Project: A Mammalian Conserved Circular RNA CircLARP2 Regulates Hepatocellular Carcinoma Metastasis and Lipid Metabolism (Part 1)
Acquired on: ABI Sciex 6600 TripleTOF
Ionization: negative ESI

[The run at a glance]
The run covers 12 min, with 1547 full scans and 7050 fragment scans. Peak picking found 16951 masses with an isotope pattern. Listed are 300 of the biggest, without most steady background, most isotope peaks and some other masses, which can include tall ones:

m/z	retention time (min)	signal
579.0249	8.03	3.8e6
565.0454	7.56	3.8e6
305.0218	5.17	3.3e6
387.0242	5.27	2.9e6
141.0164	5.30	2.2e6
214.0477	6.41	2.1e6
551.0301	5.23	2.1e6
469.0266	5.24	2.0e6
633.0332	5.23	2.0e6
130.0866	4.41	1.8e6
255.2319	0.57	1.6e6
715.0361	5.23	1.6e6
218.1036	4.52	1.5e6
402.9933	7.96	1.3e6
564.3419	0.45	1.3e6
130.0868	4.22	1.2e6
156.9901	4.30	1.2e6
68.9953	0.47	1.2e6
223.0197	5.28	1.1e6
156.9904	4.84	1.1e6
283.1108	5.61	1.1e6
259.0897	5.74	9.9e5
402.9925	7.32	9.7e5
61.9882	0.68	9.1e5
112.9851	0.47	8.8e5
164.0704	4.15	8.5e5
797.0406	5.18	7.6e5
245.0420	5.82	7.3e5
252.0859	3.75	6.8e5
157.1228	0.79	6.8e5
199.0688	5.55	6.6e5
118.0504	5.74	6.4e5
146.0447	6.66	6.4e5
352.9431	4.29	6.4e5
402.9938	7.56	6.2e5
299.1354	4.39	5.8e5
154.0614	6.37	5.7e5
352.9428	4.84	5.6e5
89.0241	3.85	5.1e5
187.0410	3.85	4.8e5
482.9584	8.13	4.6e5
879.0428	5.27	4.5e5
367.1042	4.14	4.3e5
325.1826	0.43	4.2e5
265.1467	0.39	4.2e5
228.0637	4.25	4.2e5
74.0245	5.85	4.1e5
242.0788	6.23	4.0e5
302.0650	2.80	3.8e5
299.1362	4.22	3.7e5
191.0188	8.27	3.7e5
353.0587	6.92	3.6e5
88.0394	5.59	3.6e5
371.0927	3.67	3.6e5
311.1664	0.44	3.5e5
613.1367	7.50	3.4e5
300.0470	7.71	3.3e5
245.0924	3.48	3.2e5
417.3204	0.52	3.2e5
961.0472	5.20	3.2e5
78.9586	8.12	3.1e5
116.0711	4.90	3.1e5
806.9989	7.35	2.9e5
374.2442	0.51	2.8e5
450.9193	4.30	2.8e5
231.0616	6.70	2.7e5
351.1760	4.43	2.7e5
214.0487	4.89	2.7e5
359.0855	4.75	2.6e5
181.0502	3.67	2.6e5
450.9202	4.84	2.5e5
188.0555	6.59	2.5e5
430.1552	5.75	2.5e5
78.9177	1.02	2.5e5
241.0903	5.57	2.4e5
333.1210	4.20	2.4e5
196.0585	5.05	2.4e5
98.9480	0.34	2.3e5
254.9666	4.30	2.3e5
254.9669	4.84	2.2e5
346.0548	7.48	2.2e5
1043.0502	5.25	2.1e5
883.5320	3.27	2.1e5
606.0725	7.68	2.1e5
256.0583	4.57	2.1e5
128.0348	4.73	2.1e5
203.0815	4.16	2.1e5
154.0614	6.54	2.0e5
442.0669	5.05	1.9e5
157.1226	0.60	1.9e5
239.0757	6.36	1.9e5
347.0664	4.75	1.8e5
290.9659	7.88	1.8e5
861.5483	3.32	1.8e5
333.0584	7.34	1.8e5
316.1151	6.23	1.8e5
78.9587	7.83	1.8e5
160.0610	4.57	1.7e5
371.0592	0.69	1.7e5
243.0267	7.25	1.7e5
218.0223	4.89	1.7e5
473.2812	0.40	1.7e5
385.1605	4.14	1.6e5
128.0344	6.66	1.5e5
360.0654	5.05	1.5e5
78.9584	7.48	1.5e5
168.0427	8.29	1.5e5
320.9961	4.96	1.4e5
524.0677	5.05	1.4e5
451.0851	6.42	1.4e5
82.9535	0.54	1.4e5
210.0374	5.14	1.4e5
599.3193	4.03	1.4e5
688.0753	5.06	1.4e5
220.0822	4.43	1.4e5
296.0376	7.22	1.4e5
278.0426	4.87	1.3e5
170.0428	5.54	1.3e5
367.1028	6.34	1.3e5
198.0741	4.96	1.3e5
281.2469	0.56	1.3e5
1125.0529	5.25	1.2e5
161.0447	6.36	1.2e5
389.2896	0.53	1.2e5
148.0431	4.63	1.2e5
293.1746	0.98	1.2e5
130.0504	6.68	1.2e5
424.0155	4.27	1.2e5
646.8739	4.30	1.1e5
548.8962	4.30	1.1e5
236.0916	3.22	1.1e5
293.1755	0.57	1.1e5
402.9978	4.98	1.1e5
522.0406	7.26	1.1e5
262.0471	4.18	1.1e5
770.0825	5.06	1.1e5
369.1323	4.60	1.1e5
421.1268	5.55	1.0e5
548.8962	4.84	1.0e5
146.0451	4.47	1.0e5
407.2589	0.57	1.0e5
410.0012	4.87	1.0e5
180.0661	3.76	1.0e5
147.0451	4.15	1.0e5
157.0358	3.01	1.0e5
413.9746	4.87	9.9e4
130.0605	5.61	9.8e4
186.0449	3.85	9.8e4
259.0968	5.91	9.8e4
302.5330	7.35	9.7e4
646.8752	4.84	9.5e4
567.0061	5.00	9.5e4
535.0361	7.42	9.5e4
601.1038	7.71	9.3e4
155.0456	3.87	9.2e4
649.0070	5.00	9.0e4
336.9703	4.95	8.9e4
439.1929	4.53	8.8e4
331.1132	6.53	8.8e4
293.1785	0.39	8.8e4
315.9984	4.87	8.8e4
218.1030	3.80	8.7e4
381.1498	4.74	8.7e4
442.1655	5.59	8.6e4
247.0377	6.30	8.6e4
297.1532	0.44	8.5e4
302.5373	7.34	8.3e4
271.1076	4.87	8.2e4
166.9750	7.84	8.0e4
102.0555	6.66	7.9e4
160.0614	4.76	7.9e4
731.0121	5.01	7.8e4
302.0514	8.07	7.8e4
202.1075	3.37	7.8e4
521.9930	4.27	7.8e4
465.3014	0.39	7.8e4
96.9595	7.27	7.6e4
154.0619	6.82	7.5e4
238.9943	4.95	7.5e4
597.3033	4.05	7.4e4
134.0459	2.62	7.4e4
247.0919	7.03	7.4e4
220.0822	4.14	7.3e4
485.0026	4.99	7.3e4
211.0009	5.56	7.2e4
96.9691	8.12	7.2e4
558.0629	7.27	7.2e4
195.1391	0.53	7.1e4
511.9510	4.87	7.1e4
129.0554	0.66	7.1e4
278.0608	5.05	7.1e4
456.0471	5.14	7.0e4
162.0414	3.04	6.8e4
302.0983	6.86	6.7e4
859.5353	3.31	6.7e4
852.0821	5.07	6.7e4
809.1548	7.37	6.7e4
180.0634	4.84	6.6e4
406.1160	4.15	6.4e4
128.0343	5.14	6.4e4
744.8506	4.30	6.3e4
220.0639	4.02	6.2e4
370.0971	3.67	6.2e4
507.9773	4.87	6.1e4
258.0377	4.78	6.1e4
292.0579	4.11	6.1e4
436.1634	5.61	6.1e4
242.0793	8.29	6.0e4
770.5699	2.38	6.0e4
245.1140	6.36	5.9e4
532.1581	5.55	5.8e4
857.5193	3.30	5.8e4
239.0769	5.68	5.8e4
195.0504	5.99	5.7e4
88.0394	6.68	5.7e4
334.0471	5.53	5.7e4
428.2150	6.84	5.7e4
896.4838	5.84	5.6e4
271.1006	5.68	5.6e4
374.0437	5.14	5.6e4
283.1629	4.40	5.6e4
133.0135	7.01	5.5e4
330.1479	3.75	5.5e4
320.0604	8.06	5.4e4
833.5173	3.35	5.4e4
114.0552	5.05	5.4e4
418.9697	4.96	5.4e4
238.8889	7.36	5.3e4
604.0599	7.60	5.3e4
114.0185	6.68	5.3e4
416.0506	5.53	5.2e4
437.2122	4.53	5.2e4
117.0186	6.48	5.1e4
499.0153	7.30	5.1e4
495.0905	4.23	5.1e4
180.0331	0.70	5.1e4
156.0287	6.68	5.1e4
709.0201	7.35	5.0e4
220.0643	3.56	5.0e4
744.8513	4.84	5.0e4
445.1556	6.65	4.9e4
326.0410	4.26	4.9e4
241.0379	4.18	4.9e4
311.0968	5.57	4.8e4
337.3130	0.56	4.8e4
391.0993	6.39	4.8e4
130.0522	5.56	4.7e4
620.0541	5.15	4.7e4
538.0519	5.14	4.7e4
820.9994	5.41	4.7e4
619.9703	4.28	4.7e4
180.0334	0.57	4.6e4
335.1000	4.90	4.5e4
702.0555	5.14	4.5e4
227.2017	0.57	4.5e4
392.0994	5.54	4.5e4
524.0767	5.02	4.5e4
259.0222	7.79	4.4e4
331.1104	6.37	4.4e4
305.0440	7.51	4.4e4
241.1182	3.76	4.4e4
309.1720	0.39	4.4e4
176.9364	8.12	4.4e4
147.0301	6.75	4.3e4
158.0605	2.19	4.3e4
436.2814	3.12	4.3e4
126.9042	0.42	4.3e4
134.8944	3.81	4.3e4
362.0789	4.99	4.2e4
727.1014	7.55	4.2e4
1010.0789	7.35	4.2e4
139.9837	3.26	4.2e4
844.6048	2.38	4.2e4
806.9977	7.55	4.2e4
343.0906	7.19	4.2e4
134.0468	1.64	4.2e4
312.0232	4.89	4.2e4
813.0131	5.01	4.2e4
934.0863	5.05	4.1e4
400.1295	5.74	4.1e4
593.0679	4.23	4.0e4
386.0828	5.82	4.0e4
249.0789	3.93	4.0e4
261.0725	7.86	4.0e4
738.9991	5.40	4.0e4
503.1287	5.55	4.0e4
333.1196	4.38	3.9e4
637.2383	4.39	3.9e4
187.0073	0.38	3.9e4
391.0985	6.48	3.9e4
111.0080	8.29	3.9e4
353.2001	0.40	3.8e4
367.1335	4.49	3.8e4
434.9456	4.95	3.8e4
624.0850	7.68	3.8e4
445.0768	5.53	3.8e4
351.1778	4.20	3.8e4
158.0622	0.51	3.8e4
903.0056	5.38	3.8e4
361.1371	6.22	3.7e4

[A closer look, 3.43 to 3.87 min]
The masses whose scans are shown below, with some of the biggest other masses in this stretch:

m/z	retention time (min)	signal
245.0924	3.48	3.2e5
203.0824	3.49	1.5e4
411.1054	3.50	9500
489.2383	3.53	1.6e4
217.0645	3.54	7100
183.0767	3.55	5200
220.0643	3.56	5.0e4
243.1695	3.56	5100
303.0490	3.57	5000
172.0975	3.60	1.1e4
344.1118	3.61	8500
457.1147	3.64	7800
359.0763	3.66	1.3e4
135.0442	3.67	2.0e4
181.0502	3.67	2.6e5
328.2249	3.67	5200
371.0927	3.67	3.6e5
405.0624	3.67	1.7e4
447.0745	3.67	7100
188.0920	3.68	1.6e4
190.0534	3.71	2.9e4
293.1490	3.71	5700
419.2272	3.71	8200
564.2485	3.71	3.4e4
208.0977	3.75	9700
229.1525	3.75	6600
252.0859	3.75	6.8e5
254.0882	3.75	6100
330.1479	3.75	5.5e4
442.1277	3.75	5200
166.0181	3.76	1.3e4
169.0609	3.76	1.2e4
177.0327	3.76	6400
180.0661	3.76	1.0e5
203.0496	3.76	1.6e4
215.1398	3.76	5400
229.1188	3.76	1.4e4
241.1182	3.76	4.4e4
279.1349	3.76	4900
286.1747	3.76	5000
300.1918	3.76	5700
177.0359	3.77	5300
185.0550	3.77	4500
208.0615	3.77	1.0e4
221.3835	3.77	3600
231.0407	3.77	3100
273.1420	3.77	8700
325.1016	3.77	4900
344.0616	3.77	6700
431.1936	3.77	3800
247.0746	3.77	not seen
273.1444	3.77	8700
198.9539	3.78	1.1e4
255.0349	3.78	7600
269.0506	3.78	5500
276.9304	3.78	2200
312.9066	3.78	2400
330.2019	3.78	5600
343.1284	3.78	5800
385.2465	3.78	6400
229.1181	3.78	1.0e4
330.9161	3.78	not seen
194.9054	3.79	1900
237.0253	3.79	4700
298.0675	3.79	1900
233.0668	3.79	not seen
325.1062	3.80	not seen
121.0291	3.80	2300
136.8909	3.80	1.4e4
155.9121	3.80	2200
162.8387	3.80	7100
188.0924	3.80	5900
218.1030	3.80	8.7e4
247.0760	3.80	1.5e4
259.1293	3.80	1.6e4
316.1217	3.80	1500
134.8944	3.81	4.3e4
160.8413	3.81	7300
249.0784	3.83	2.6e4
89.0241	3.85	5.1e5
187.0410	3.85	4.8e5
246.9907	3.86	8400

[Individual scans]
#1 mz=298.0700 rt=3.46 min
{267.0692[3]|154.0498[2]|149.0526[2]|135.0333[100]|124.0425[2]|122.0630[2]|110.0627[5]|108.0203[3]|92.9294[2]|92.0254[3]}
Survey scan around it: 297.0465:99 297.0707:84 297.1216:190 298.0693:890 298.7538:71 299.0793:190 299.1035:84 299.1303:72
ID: Formula candidates: C14H11F3NO3-, score 0.61. If right, neutral C14H12F3NO3, [M-H]-. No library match.

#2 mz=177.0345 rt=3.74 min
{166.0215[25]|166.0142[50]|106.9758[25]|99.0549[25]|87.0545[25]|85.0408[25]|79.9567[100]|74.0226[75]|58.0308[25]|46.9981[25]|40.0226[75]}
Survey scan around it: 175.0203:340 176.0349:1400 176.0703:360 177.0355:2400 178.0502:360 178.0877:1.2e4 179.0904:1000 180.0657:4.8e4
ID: The ion is C5H9N2O3S-. A better scan would help confirm this. Much of the strong signal is not assigned to this ion.

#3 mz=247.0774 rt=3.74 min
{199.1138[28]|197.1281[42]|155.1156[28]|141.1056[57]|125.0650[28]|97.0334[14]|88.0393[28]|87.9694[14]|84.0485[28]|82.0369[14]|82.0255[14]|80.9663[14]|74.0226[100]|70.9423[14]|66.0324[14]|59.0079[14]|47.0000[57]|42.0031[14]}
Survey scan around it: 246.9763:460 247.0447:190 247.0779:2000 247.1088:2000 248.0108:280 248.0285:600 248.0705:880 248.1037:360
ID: No formula scored well. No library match. The spectrum may be mixed.

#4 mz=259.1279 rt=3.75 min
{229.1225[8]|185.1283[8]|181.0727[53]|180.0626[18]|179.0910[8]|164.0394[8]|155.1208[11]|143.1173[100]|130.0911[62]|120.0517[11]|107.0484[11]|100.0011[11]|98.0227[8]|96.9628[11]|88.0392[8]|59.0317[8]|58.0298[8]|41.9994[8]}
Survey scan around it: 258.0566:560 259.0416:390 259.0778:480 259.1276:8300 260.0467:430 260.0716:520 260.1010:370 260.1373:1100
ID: Likely formula C11H20N2O5 ([M-H]-, ion C11H19N2O5-).

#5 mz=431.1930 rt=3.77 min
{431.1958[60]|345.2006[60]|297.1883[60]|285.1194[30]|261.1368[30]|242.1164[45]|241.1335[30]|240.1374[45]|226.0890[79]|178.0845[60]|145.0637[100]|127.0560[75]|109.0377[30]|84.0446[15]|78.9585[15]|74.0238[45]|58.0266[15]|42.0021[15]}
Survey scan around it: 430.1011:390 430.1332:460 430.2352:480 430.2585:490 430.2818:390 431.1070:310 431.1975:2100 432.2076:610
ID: By mass alone: 127.0560 C10H7-, 74.0238 C2H4NO2-. Possible markers: 74.0238 (glycinate). No formula scored well. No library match.

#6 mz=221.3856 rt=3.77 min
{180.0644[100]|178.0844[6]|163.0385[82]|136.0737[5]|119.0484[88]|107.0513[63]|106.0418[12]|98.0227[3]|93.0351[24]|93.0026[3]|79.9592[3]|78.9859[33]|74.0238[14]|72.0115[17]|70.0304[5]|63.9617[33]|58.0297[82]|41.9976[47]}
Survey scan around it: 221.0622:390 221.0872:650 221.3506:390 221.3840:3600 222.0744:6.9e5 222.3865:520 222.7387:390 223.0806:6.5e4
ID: No formula scored well. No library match. The spectrum may be mixed.

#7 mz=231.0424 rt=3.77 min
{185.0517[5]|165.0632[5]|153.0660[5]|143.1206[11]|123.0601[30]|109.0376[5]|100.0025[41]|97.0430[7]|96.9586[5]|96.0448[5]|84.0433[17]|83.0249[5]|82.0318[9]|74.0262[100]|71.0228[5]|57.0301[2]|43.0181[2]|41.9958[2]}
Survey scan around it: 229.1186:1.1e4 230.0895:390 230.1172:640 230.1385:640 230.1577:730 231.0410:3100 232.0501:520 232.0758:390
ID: Likely formula C8H12N2O4S ([M-H]-, ion C8H11N2O4S-). Likely class: Carboxylic acids and derivatives.
Peaks: 153.0660 C7H9N2O2- (loss of CH2O2S); 100.0025 C3H2NO3-; 96.9586 HO4S-; 96.0448 C5H6NO-; 83.0249 C3H3N2O-; 74.0262 C2H4NO2-

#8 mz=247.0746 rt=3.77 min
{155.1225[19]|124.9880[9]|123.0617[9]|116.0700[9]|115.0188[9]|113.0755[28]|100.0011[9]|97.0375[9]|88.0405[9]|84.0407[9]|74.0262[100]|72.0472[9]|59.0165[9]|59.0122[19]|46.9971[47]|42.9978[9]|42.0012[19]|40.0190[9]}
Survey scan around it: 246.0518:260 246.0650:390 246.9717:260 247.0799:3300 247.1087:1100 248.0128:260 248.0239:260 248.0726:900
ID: By mass alone: 88.0405 C3H6NO2-, 74.0262 C2H4NO2-, 40.0190 C2H2N-. Possible markers: 74.0262 (glycinate). No formula scored well. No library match.

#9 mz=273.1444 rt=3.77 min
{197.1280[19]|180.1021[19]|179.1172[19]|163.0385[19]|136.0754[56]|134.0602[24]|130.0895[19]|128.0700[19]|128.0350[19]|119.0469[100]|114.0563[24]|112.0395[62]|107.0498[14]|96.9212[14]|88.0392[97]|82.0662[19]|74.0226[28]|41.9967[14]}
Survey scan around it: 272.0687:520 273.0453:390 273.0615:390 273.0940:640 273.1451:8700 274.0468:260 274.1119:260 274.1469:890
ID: By mass alone: 114.0563 C5H8NO2-, 88.0392 C3H6NO2-, 82.0662 C5H8N-. Formula candidates: C12H21N2O5-, score 0.49. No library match.

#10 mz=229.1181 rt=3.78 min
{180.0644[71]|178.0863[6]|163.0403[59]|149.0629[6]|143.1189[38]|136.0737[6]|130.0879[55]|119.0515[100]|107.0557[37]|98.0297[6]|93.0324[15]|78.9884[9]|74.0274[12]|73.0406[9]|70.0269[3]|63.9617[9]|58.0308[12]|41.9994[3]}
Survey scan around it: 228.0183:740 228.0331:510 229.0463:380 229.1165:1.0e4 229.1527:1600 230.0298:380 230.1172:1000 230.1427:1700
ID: Likely formula C10H18N2O4 ([M-H]-, ion C10H17N2O4-). Likely class: Carboxylic acids and derivatives. A better scan would help confirm this.
Peaks: 143.1189 C7H15N2O- (loss of C3H2O3); 130.0879 C6H12NO2- (loss of C4H5NO2); 119.0515 C8H7O-; 73.0406 C2H5N2O-; 58.0308 C2H4NO-

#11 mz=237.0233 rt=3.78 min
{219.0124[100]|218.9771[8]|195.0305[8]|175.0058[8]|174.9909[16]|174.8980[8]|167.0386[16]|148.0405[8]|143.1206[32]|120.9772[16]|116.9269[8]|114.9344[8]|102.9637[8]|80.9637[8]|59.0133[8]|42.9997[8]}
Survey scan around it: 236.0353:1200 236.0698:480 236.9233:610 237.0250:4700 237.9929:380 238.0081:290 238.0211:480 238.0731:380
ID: Neutral losses: H2O to 219.0124. By mass alone: 59.0133 C2H3O2-. No formula scored well. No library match.

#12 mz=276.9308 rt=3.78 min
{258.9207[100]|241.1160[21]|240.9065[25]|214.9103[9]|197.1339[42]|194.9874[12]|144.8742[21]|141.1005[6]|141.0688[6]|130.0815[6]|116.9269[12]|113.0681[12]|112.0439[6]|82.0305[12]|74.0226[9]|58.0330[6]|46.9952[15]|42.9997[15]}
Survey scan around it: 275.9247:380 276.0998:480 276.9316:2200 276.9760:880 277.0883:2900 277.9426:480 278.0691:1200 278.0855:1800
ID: Neutral losses: H2O to 258.9207. No formula scored well. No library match. The spectrum may be mixed.

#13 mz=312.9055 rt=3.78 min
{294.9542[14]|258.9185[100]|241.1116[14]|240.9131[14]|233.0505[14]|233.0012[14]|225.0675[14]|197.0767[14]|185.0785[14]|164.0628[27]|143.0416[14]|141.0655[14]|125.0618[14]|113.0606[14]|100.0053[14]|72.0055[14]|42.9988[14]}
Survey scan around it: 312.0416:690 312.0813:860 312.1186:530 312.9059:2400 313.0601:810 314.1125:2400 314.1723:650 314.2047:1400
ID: By mass alone: 100.0053 C3H2NO3-. No formula scored well. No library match.

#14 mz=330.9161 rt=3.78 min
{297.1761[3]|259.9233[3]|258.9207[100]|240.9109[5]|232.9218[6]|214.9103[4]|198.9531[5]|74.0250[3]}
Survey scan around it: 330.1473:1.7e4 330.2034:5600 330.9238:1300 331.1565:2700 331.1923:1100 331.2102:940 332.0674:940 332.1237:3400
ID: Reads as inorganic or metal-containing ion.

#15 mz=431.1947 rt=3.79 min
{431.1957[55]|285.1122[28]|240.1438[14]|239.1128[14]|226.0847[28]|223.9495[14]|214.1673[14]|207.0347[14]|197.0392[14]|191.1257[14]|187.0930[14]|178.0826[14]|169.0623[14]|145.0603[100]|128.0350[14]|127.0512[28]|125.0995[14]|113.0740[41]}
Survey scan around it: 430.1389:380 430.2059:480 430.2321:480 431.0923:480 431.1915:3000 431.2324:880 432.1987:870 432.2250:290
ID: By mass alone: 145.0603 C5H9N2O3-. No formula scored well. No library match.

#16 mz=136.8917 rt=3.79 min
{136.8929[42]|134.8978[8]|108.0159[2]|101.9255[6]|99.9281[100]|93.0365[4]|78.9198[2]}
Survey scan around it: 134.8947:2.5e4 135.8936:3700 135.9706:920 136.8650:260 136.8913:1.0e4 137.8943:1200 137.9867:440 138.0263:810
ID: Reads as inorganic or metal-containing ion.

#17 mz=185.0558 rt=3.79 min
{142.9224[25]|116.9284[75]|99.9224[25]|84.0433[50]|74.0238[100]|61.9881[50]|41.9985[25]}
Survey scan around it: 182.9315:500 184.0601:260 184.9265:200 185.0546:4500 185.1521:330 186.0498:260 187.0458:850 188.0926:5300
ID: The ion is C7H9N2O4-. Likely class: Carboxylic acids and derivatives. A better scan would help confirm this.
Peaks: 74.0238 C2H4NO2-; 41.9985 CNO-

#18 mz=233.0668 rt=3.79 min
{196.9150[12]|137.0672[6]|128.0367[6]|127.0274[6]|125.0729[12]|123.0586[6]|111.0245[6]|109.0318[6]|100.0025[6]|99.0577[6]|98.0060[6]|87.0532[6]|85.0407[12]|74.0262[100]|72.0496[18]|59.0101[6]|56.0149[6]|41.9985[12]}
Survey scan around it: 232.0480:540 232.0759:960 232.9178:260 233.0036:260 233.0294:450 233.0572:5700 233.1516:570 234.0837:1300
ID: By mass alone: 125.0729 C6H9N2O-, 100.0025 C3H2NO3-, 99.0577 C4H7N2O-, 85.0407 C3H5N2O-, 56.0149 C2H2NO-. No formula scored well. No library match.

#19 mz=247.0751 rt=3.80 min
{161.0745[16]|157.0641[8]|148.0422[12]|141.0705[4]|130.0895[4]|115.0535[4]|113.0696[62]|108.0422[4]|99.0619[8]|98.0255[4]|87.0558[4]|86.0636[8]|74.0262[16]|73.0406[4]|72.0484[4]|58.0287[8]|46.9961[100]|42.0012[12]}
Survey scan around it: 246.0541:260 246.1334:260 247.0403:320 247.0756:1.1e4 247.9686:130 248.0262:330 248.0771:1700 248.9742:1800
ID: Best ion formula, uncertain: C9H15N2O4S-.
Peaks: 161.0745 C6H13N2OS- (loss of C3H2O3); 58.0287 C2H4NO-; 46.9961 CH3S-
Chance of each structure for C9H16N2O4S [M-H]-: 2-[(2-acetamidoacetyl)amino]-4-methylsulfanylbutanoic acid, CSCCC(NC(=O)CNC(C)=O)C(=O)O, p=0.44; something else, p=0.56

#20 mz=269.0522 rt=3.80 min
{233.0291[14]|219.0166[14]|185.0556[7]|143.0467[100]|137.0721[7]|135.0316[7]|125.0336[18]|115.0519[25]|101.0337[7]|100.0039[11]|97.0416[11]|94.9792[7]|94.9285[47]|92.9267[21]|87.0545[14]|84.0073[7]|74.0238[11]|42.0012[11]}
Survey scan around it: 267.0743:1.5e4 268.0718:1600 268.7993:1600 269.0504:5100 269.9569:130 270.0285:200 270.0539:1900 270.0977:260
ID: By mass alone: 100.0039 C3H2NO3-, 97.0416 C4H5N2O-, 74.0238 C2H4NO2-. No formula scored well. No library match.

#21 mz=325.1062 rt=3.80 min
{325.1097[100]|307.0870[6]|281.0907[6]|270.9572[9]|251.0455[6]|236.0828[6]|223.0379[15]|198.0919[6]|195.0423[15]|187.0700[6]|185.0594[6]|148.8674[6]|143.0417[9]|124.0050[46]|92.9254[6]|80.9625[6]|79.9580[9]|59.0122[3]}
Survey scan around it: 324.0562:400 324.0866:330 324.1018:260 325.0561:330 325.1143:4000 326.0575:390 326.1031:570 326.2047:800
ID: Likely CC(C)(CO)C(O)C(=O)NCCC(=O)NCCS(=O)(=O)O (C11H22N2O7S, [M-H]-). Likely class: Carboxylic acids and derivatives. A better scan would help confirm this.
Peaks: 325.1097 precursor; 223.0379 C6H11N2O5S-; 195.0423 C8H7N2O4-; 185.0594 C4H13N2O4S-
Chance of each structure for C11H22N2O7S [M-H]-: CC(C)(CO)C(O)C(=O)NCCC(=O)NCCS(=O)(=O)O, p=0.70; something else, p=0.30

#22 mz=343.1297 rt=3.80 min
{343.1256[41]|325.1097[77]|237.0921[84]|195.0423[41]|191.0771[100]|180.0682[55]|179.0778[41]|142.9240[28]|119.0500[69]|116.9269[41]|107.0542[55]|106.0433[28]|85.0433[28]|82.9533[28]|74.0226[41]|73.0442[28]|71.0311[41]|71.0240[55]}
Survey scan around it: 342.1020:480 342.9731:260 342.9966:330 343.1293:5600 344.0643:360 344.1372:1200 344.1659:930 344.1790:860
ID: The ion is C18H19N2O5-. Much of the strong signal is not assigned to this ion.

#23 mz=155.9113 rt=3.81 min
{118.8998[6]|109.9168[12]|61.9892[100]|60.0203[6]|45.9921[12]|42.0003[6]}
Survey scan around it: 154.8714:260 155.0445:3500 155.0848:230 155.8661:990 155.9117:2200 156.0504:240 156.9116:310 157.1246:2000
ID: Reads as inorganic or metal-containing ion. A better scan would help confirm this.

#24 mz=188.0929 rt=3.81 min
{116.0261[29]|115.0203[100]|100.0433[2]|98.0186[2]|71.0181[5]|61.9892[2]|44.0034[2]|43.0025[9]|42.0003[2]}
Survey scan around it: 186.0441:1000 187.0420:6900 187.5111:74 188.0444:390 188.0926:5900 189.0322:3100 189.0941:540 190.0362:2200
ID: Best ion formula, uncertain: C8H14NO4-. A better scan would help confirm this. Much of the strong signal is not assigned to this ion.

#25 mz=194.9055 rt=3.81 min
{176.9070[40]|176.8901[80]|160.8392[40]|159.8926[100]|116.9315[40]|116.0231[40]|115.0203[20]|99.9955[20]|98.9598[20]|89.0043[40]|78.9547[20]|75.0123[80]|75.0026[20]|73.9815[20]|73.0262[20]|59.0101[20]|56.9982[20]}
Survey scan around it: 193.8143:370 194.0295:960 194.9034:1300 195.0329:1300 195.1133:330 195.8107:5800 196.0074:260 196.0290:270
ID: Reads as inorganic or metal-containing ion. A better scan would help confirm this. The spectrum may be mixed.

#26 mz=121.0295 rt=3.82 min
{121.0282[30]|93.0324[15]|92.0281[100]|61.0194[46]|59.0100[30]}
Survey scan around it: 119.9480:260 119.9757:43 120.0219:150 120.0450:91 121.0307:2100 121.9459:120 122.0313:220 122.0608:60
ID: Likely formula C7H6O2 ([M-H]-, ion C7H5O2-). A better scan would help confirm this.
Chance of each structure for C7H6O2 [M-H]-: 4-hydroxybenzaldehyde, O=Cc1ccc(O)cc1, p=0.27; something else, p=0.73

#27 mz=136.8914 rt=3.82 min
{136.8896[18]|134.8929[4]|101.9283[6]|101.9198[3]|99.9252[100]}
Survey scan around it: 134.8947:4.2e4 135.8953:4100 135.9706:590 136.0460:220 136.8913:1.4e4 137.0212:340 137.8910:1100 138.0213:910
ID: Reads as inorganic or metal-containing ion.

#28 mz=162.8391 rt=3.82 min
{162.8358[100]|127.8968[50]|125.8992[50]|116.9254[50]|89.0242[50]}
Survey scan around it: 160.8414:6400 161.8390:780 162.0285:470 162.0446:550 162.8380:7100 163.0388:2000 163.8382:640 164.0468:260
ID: Reads as inorganic or metal-containing ion.

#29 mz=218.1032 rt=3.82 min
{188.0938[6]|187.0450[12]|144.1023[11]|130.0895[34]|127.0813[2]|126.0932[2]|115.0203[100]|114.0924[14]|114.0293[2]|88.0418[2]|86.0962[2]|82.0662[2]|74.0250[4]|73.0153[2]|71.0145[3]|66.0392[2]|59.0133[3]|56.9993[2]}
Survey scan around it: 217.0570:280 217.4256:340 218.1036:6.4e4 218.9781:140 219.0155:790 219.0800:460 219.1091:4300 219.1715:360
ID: Likely formula C9H17NO5 ([M-H]-, ion C9H16NO5-). Likely class: Carboxylic acids and derivatives.
Peaks: 188.0938 C8H14NO4- (loss of CH2O); 144.1023 C7H14NO2- (loss of C2H2O3); 114.0924 C6H12NO-; 74.0250 C2H4NO2-
Chance of each structure for C9H17NO5 [M-H]-: 2-(2,3-dihydroxypropanoylamino)-3-methylpentanoic acid, CCC(C)C(NC(=O)C(O)CO)C(=O)O, p=0.21; 2-(2,3-dihydroxypropanoylamino)-4-methylpentanoic acid, CC(C)CC(NC(=O)C(O)CO)C(=O)O (in silico), p=0.05; something else, p=0.74

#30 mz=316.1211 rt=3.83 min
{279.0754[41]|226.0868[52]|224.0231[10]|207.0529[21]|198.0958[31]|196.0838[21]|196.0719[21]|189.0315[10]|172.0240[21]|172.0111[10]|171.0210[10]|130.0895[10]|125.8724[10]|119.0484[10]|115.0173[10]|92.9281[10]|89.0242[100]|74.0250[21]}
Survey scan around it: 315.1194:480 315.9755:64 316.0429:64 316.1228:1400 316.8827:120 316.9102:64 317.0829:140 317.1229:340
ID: By mass alone: 89.0242 C3H5O3-, 74.0250 C2H4NO2-. Possible markers: 89.0242 (lactate), 74.0250 (glycinate). No formula scored well. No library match.

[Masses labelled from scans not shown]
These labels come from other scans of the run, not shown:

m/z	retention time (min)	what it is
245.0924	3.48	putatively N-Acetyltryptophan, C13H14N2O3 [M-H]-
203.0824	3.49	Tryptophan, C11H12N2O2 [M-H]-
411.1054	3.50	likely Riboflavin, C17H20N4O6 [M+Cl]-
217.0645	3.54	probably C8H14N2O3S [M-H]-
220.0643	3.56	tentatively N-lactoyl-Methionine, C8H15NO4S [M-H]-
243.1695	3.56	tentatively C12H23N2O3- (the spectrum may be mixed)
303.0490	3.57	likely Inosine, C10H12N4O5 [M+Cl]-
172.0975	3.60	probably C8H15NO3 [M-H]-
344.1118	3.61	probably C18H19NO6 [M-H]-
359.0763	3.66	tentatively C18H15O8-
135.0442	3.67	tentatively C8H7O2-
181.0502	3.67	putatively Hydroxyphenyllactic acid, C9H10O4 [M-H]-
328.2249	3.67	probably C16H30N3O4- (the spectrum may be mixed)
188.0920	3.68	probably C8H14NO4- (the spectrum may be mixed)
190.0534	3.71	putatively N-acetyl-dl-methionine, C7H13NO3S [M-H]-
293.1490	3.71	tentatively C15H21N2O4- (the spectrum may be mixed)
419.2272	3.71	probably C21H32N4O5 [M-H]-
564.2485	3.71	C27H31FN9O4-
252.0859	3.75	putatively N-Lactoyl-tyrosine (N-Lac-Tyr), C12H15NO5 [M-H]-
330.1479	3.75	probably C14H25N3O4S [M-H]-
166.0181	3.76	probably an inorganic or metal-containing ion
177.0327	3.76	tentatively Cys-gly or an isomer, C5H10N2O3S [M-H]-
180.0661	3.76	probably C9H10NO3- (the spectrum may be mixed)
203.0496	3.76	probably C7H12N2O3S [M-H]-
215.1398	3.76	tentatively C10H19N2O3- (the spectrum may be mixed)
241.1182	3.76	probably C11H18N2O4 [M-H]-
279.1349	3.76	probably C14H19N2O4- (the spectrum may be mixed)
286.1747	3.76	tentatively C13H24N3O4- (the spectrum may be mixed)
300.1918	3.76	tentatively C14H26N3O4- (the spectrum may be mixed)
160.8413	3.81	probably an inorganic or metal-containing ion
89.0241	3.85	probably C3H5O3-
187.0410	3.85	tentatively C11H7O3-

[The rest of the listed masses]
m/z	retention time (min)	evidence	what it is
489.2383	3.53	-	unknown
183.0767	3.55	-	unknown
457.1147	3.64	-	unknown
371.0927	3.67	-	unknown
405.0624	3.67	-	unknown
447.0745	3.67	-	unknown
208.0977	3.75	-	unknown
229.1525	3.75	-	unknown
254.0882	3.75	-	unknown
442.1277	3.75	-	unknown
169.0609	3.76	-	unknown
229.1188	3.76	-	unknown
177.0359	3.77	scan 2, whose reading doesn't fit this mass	unknown
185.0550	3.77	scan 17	probably C7H9N2O4-
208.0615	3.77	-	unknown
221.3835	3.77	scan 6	unknown
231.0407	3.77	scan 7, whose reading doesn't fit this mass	unknown
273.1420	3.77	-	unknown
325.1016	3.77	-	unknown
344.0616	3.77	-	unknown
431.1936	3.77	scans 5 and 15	unknown
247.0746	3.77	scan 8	unknown
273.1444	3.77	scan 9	unknown
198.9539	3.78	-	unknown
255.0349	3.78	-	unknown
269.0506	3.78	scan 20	unknown
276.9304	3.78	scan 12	unknown
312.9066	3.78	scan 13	unknown
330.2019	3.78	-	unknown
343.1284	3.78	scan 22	probably C18H19N2O5- (the spectrum may be mixed)
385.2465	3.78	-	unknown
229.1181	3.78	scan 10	probably C10H18N2O4 [M-H]-
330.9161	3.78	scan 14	probably an inorganic or metal-containing ion (not in the survey scan, so doubtful)
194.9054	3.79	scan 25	probably an inorganic or metal-containing ion
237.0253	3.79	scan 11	unknown
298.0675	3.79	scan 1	unknown
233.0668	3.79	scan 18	unknown
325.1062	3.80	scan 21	likely CC(C)(CO)C(O)C(=O)NCCC(=O)NCCS(=O)(=O)O, C11H22N2O7S [M-H]- (not in the survey scan, so doubtful)
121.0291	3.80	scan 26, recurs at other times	probably C7H6O2 [M-H]- (perhaps background, or a peak's tail)
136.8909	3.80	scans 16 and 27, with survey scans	probably an isotope peak of 134.8944
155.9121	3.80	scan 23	probably an inorganic or metal-containing ion
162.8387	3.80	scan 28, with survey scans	probably an isotope peak of 160.8413
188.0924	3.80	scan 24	tentatively C8H14NO4- (the spectrum may be mixed)
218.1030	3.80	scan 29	probably C9H17NO5 [M-H]-
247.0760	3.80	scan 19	tentatively C9H15N2O4S-
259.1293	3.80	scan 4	probably C11H20N2O5 [M-H]-
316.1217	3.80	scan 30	unknown
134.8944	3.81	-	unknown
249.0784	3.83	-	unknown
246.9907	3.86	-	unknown